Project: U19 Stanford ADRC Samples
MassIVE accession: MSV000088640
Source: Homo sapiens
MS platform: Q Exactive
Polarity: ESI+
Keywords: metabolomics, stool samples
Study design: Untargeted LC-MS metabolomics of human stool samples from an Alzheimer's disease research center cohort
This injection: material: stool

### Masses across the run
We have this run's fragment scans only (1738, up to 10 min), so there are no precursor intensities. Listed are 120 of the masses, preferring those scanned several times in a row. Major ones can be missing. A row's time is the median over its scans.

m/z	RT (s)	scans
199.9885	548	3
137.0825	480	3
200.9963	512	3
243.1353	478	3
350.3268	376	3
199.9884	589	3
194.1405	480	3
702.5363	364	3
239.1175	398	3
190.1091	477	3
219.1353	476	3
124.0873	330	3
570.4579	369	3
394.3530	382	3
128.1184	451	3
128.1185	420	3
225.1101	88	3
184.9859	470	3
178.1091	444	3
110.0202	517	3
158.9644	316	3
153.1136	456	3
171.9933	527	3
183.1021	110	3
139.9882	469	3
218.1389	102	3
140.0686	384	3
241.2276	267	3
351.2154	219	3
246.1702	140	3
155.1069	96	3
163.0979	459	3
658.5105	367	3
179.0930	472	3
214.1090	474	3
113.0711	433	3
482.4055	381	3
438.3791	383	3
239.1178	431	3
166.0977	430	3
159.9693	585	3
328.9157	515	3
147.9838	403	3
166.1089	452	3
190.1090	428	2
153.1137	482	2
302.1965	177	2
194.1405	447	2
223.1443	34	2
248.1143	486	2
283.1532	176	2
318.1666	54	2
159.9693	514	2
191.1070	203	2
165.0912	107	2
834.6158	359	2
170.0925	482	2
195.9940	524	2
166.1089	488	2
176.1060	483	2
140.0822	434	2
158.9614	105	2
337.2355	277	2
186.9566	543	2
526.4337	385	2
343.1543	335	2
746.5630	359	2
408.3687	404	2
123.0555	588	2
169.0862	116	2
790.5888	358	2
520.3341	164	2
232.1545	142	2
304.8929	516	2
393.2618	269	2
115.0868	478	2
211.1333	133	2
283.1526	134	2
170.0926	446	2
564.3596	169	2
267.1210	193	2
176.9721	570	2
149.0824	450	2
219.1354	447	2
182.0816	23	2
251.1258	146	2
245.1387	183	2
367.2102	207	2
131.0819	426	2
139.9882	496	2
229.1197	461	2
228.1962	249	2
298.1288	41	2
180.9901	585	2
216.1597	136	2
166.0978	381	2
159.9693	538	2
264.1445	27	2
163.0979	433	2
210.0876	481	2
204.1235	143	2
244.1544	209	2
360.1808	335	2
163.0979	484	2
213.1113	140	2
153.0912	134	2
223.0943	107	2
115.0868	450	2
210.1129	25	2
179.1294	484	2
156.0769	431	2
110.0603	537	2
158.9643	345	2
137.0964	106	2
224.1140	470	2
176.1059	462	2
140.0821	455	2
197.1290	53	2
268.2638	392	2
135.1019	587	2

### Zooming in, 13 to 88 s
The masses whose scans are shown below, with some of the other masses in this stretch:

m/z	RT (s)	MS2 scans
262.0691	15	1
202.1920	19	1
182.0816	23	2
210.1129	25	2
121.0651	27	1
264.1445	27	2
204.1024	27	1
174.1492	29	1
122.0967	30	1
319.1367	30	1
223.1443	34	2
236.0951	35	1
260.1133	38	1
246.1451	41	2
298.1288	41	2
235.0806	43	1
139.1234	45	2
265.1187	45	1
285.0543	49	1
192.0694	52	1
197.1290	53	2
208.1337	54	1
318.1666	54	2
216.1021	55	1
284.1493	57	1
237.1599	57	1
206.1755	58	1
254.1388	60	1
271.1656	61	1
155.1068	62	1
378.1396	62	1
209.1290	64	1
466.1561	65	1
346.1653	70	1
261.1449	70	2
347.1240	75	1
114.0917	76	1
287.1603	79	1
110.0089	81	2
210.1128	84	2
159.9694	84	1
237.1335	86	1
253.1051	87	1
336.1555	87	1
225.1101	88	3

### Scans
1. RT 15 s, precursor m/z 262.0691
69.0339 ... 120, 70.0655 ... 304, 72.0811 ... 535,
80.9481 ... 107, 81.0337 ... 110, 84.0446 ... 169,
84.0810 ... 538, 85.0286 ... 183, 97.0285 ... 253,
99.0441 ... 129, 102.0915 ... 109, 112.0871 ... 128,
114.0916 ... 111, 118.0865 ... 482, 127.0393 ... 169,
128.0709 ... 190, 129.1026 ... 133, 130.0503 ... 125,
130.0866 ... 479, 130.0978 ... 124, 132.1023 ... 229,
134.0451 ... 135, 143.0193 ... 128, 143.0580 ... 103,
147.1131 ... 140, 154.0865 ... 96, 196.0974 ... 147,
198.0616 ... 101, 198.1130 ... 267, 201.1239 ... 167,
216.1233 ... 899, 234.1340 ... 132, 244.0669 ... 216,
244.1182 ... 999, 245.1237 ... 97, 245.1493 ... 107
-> The ion is C11H13NNaO5+. This ion alone may not settle the call.

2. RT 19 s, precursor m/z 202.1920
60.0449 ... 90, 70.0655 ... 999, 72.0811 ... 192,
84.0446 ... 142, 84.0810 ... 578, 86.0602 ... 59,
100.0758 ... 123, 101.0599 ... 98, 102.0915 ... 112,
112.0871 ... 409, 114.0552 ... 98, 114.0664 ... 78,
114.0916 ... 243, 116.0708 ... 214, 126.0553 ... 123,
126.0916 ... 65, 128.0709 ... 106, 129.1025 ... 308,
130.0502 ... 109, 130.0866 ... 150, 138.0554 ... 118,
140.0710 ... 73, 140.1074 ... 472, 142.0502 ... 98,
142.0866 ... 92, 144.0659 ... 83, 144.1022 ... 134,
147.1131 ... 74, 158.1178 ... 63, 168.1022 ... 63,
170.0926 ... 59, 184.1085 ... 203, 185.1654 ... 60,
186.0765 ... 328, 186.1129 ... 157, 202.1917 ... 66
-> Ion formula probably C10H24N3O+. (p = 0.54).
Structure candidates for C10H23N3O [M+H]+, most likely first: N-[4-(4-aminobutylamino)butyl]acetamide, CC(=O)NCCCCNCCCCN (0.24); something else (0.76)
Fragment ions: 202.1917 C10H24N3O+ (precursor); 185.1654 C10H21N2O+ (loss of NH3); 129.1025 C6H13N2O+ (loss of C4H11N); 114.0916 C6H12NO+ (loss of C4H12N2); 102.0915 C5H12NO+ (loss of C5H12N2); 100.0758 C5H10NO+ (loss of C5H14N2); 86.0602 C4H8NO+ (loss of C6H16N2); 84.0810 C5H10N+ (loss of C5H14N2O); 84.0446 C4H6NO+; 72.0811 C4H10N+ (loss of C6H14N2O); 70.0655 C4H8N+ (loss of C6H16N2O); 60.0449 C2H6NO+ (loss of C8H18N2)

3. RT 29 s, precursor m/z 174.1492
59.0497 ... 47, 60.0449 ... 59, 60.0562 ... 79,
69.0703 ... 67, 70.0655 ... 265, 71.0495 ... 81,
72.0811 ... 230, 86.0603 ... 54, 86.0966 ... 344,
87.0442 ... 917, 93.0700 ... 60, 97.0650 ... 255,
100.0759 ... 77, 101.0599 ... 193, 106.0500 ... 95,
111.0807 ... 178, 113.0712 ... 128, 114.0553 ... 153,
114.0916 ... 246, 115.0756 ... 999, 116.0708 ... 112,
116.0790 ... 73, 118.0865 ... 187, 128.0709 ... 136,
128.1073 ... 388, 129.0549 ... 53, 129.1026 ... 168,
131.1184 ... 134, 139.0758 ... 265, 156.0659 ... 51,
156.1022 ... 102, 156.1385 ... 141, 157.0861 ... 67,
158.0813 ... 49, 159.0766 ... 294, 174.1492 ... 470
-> The ion is C9H20NO2+. (p = 0.99).
Fragment ions: 174.1492 C9H20NO2+ (precursor); 156.1385 C9H18NO+ (loss of H2O); 128.1073 C7H14NO+ (loss of C2H6O); 118.0865 C5H12NO2+ (loss of C4H8); 116.0708 C5H10NO2+ (loss of C4H10); 115.0756 C6H11O2+ (loss of C3H9N); 114.0916 C6H12NO+ (loss of C3H8O); 111.0807 C7H11O+; 101.0599 C5H9O2+ (loss of C4H11N); 100.0759 C5H10NO+ (loss of C4H10O); 97.0650 C6H9O+; 93.0700 C7H9+; 87.0442 C4H7O2+ (loss of C5H13N); 86.0966 C5H12N+ (loss of C4H8O2); 86.0603 C4H8NO+ (loss of C5H12O); 72.0811 C4H10N+ (loss of C5H10O2); 71.0495 C4H7O+ (loss of C5H13NO); 70.0655 C4H8N+ (loss of C5H12O2); 69.0703 C5H9+ (loss of C4H11NO2); 60.0449 C2H6NO+ (loss of C7H14O); 59.0497 C3H7O+ (loss of C6H13NO)

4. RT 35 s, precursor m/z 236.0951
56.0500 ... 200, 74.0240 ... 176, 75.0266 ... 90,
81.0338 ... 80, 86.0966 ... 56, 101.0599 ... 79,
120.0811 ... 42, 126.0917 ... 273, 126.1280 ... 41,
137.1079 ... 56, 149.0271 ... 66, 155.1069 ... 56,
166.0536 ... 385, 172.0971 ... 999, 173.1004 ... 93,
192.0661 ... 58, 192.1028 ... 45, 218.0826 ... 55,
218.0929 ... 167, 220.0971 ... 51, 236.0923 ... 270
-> C9H18NO4S+ fits the precursor's mass; [M+H]+ of C9H17NO4S. Structure not assigned.
Fragment ions: 172.0971 C8H14NO3+ (loss of CH4OS); 166.0536 C5H12NO3S+ (loss of C4H6O); 155.1069 C9H15O2+ (loss of H3NO2S); 149.0271 C5H9O3S+ (loss of C4H9NO); 126.1280 C8H16N+ (loss of CH2O4S); 126.0917 C7H12NO+ (loss of C2H6O3S); 120.0811 C8H10N+; 101.0599 C5H9O2+ (loss of C4H9NO2S); 86.0966 C5H12N+ (loss of C4H6O4S); 81.0338 C5H5O+; 75.0266 C3H7S+ (loss of C6H11NO4); 74.0240 C2H4NO2+ (loss of C7H14O2S); 56.0500 C3H6N+ (loss of C6H12O4S)

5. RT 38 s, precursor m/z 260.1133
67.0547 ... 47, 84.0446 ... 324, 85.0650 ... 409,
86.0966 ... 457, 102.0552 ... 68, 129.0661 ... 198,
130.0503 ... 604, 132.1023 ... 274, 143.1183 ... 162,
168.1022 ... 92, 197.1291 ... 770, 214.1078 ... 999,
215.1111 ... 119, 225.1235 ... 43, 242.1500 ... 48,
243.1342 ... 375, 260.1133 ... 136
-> Ion C11H18NO6+, likely [M+H]+ of C11H17NO6; structure open. (p = 0.94). Likely class: Carboxylic acids and derivatives.
Fragment ions: 260.1133 C11H18NO6+ (precursor); 214.1078 C10H16NO4+ (loss of CH2O2); 168.1022 C9H14NO2+ (loss of C2H4O4); 132.1023 C6H14NO2+ (loss of C5H4O4); 130.0503 C5H8NO3+ (loss of C6H10O3); 102.0552 C4H8NO2+ (loss of C7H10O4); 86.0966 C5H12N+ (loss of C6H6O6); 85.0650 C5H9O+ (loss of C6H9NO5); 84.0446 C4H6NO+ (loss of C7H12O5); 67.0547 C5H7+ (loss of C6H11NO6)

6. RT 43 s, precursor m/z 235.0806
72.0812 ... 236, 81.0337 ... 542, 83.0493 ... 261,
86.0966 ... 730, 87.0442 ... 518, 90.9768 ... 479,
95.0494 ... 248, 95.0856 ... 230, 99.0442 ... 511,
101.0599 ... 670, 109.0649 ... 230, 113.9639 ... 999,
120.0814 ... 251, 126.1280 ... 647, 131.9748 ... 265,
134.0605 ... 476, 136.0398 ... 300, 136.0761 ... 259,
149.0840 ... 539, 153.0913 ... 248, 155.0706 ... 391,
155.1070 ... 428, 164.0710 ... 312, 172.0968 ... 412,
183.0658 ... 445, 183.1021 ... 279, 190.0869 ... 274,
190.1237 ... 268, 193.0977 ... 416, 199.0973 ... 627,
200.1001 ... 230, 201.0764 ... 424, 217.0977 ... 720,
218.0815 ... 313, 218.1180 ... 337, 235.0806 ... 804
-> The ion is C8H12N4NaO3+. This ion alone may not settle the call.

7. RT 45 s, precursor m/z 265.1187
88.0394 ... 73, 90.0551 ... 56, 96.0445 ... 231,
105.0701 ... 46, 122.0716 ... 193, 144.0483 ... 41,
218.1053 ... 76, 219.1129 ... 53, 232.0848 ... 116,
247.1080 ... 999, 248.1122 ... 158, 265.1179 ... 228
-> Ion C13H17N2O4+, likely [M+H]+ of C13H16N2O4; structure open. (p = 0.75).
Structure candidates for C13H16N2O4 [M+H]+, most likely first: COc1cc2c(cc1O)NC(O)C1CCCN1C2=O (0.19); Cc1c(CO)c2c(n1C)C(=O)C=C(NCCO)C2=O (0.05); something else (0.76)
Fragment ions: 265.1179 C13H17N2O4+ (precursor); 247.1080 C13H15N2O3+ (loss of H2O); 232.0848 C12H12N2O3+•; 219.1129 C12H15N2O2+ (loss of CH2O2); 105.0701 C8H9+ (loss of C5H8N2O4); 96.0445 C5H6NO+ (loss of C8H11NO3); 90.0551 C3H8NO2+ (loss of C10H9NO2); 88.0394 C3H6NO2+ (loss of C10H11NO2)

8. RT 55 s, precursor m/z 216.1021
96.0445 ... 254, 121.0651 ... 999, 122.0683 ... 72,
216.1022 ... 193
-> The ion is C13H14NO2+. (p = 1.00).
Fragment ions: 216.1022 C13H14NO2+ (precursor); 121.0651 C8H9O+ (loss of C5H5NO); 96.0445 C5H6NO+ (loss of C8H8O)

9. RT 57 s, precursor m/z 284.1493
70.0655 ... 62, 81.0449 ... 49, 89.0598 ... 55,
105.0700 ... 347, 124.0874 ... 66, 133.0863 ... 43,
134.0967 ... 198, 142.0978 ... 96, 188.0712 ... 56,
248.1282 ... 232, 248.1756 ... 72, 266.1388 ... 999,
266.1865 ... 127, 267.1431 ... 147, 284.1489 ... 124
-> Ion C14H22NO5+, likely [M+H]+ of C14H21NO5; structure open. (p = 0.95).
Structure candidates for C14H21NO5 [M+H]+, most likely first: 3,4,5,6-tetrahydroxy-2-(2-phenylethylamino)hexanal, O=CC(NCCc1ccccc1)C(O)C(O)C(O)CO (0.14); OCC1OC(O)(CNCCc2ccccc2)C(O)C1O (in silico) (0.05); OC1COC(O)(CNCCc2ccccc2)C(O)C1O (in silico) (0.05); OCC1(O)OC(CNCCc2ccccc2)C(O)C1O (0.03); something else (0.73)
Fragment ions: 284.1489 C14H22NO5+ (precursor); 266.1388 C14H20NO4+ (loss of H2O); 248.1282 C14H18NO3+ (loss of 2 H2O); 188.0712 C11H10NO2+; 134.0967 C9H12N+ (loss of C5H10O5); 133.0863 C6H13O3+ (loss of C8H9NO2); 105.0700 C8H9+ (loss of C6H13NO5); 89.0598 C4H9O2+ (loss of C10H13NO3); 70.0655 C4H8N+

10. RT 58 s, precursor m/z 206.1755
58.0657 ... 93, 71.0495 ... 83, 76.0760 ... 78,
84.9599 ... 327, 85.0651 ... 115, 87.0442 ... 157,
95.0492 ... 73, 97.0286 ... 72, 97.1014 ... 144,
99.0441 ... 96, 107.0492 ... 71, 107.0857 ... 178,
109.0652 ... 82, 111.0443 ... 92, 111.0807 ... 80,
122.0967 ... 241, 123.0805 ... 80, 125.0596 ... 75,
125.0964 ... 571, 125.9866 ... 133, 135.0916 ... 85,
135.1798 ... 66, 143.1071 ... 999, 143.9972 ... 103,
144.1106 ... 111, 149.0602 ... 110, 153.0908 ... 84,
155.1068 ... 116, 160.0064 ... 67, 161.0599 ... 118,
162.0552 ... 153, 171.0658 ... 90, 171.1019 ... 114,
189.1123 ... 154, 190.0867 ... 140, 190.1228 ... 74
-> The ion is C10H24NO3+. (p = 0.96).
Fragment ions: 143.1071 C8H15O2+; 125.0964 C8H13O+; 111.0807 C7H11O+; 109.0652 C7H9O+; 107.0857 C8H11+; 99.0441 C5H7O2+; 97.1014 C7H13+; 95.0492 C6H7O+; 87.0442 C4H7O2+; 85.0651 C5H9O+; 71.0495 C4H7O+

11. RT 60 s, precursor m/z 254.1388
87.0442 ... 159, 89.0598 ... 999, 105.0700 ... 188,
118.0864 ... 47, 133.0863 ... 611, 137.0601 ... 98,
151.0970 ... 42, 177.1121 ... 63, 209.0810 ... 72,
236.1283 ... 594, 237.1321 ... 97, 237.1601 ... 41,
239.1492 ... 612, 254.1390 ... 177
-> Ion formula probably C13H20NO4+. (p = 0.87).
Fragment ions: 254.1390 C13H20NO4+ (precursor); 236.1283 C13H18NO3+ (loss of H2O); 209.0810 C11H13O4+ (loss of C2H7N); 177.1121 C8H17O4+ (loss of C5H3N); 151.0970 C6H15O4+ (loss of C7H5N); 137.0601 C8H9O2+ (loss of C5H11NO2); 133.0863 C6H13O3+ (loss of C7H7NO); 118.0864 C5H12NO2+ (loss of C8H8O2); 105.0700 C8H9+ (loss of C5H11NO4); 89.0598 C4H9O2+ (loss of C9H11NO2); 87.0442 C4H7O2+ (loss of C9H13NO2)

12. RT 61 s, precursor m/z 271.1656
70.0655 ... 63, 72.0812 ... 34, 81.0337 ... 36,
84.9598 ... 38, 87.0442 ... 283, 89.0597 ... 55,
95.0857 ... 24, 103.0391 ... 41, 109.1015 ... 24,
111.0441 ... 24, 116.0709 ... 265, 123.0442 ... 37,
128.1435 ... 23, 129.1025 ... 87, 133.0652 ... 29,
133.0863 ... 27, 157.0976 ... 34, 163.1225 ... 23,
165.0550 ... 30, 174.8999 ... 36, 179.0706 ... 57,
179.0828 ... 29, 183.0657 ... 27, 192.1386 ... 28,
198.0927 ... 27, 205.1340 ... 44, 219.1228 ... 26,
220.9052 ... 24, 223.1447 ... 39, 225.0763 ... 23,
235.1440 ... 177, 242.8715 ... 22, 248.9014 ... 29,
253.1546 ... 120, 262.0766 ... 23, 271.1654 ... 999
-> Ion formula probably C13H23N2O4+. (p = 0.58).
Fragment ions: 271.1654 C13H23N2O4+ (precursor); 253.1546 C13H21N2O3+ (loss of H2O); 235.1440 C13H19N2O2+ (loss of 2 H2O); 223.1447 C12H19N2O2+ (loss of CH4O2); 205.1340 C12H17N2O+; 192.1386 C12H18NO+ (loss of CH5NO3); 183.0657 C9H11O4+ (loss of C4H12N2); 179.0706 C10H11O3+; 163.1225 C10H15N2+ (loss of C3H8O4); 157.0976 C7H13N2O2+ (loss of C6H10O2); 133.0863 C6H13O3+ (loss of C7H10N2O); 133.0652 C9H9O+; 129.1025 C6H13N2O+ (loss of C7H10O3); 128.1435 C8H18N+ (loss of C5H5NO4); 123.0442 C7H7O2+ (loss of C6H16N2O2); 116.0709 C5H10NO2+ (loss of C8H13NO2); 111.0441 C6H7O2+ (loss of C7H16N2O2); 109.1015 C8H13+ (loss of C5H10N2O4); 103.0391 C4H7O3+ (loss of C9H16N2O); 95.0857 C7H11+ (loss of C6H12N2O4); 89.0597 C4H9O2+ (loss of C9H14N2O2); 87.0442 C4H7O2+ (loss of C9H16N2O2); 81.0337 C5H5O+ (loss of C8H18N2O3); 72.0812 C4H10N+ (loss of C9H13NO4); 70.0655 C4H8N+

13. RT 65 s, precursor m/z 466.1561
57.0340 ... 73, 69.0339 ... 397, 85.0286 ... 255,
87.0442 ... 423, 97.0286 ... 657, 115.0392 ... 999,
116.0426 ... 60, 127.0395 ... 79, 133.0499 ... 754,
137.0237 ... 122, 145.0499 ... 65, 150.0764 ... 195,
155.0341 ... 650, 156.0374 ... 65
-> The ion is C18H28NO13+. (p = 1.00).
Fragment ions: 155.0341 C7H7O4+; 150.0764 C5H12NO4+; 145.0499 C6H9O4+; 137.0237 C7H5O3+; 133.0499 C5H9O4+; 127.0395 C6H7O3+; 115.0392 C5H7O3+; 97.0286 C5H5O2+; 87.0442 C4H7O2+; 85.0286 C4H5O2+; 69.0339 C4H5O+; 57.0340 C3H5O+

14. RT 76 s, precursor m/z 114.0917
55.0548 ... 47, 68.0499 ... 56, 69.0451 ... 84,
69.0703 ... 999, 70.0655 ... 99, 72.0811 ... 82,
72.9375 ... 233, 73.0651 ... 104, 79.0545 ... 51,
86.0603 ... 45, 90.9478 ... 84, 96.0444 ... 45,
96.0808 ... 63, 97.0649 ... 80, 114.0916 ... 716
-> The ion is C6H12NO+. (p = 1.00).
Fragment ions: 114.0916 C6H12NO+ (precursor); 97.0649 C6H9O+ (loss of NH3); 96.0808 C6H10N+ (loss of H2O); 86.0603 C4H8NO+ (loss of C2H4); 79.0545 C6H7+ (loss of H2O + NH3); 73.0651 C4H9O+ (loss of C2H3N); 72.0811 C4H10N+ (loss of C2H2O); 70.0655 C4H8N+ (loss of C2H4O); 69.0703 C5H9+ (loss of CH3NO); 68.0499 C4H6N+ (loss of C2H6O); 55.0548 C4H7+ (loss of C2H5NO)

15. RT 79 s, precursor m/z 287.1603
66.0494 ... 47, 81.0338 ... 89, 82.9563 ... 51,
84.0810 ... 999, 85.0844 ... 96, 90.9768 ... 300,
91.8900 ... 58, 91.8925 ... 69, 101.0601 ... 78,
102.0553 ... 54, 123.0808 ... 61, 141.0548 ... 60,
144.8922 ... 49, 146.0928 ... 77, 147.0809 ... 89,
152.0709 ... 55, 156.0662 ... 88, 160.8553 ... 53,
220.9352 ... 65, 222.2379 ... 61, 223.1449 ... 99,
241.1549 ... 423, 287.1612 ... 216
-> Ion formula probably C13H23N2O5+. (p = 0.83).
Fragment ions: 287.1612 C13H23N2O5+ (precursor); 241.1549 C12H21N2O3+ (loss of CH2O2); 223.1449 C12H19N2O2+ (loss of CH2O2 + H2O); 156.0662 C7H10NO3+ (loss of C6H13NO2); 152.0709 C8H10NO2+ (loss of C5H13NO3); 147.0809 C10H11O+; 141.0548 C7H9O3+ (loss of C6H14N2O2); 123.0808 C8H11O+ (loss of C5H12N2O4); 102.0553 C4H8NO2+ (loss of C9H15NO3); 101.0601 C5H9O2+ (loss of C8H14N2O3); 84.0810 C5H10N+; 81.0338 C5H5O+

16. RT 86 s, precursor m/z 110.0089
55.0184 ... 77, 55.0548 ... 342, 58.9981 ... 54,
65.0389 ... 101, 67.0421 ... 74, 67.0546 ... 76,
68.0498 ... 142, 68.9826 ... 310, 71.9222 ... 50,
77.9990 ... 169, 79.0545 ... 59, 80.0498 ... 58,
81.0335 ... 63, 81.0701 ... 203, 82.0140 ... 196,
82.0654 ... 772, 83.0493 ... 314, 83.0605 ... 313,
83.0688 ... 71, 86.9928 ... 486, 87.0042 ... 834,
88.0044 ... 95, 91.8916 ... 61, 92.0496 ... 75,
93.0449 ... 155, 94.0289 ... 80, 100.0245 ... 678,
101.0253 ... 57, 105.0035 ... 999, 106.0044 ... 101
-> Reads as magnesium adduct ion (MgC3H4NO2+). (p = 0.79)

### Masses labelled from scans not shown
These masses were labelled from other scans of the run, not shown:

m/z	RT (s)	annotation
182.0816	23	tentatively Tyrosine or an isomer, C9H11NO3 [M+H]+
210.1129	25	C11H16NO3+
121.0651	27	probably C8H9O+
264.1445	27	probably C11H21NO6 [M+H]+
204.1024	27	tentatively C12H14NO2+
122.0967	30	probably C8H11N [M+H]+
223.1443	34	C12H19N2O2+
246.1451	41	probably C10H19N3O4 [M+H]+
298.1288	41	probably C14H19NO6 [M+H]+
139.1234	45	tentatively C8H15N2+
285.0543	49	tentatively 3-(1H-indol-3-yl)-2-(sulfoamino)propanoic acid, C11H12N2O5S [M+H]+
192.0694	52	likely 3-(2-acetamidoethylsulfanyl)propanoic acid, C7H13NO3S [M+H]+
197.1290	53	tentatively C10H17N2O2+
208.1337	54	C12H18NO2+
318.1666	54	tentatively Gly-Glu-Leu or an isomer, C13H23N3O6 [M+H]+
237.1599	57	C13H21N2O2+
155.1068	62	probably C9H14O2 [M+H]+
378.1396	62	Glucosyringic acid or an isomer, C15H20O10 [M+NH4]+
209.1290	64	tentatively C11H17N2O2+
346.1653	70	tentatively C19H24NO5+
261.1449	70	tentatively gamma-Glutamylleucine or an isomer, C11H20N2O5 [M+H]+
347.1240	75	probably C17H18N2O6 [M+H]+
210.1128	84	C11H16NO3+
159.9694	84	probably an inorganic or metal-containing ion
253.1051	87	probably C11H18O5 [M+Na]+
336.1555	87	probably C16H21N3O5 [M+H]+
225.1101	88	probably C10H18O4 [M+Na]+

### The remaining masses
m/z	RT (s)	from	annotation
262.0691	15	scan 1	probably C11H13NNaO5+
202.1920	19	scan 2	tentatively C10H24N3O+
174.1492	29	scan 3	C9H20NO2+
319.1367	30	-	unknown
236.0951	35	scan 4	probably C9H17NO4S [M+H]+
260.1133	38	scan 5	probably C11H17NO6 [M+H]+
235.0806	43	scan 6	probably C8H12N4NaO3+
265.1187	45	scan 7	probably C13H16N2O4 [M+H]+
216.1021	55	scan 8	C13H14NO2+
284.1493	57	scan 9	probably C14H21NO5 [M+H]+
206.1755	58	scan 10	C10H24NO3+
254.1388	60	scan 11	tentatively C13H20NO4+
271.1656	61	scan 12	tentatively C13H23N2O4+
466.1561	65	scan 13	C18H28NO13+
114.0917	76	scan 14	C6H12NO+
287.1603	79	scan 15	tentatively C13H23N2O5+
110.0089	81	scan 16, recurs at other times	probably a magnesium adduct ion (perhaps background, or a peak's tail)
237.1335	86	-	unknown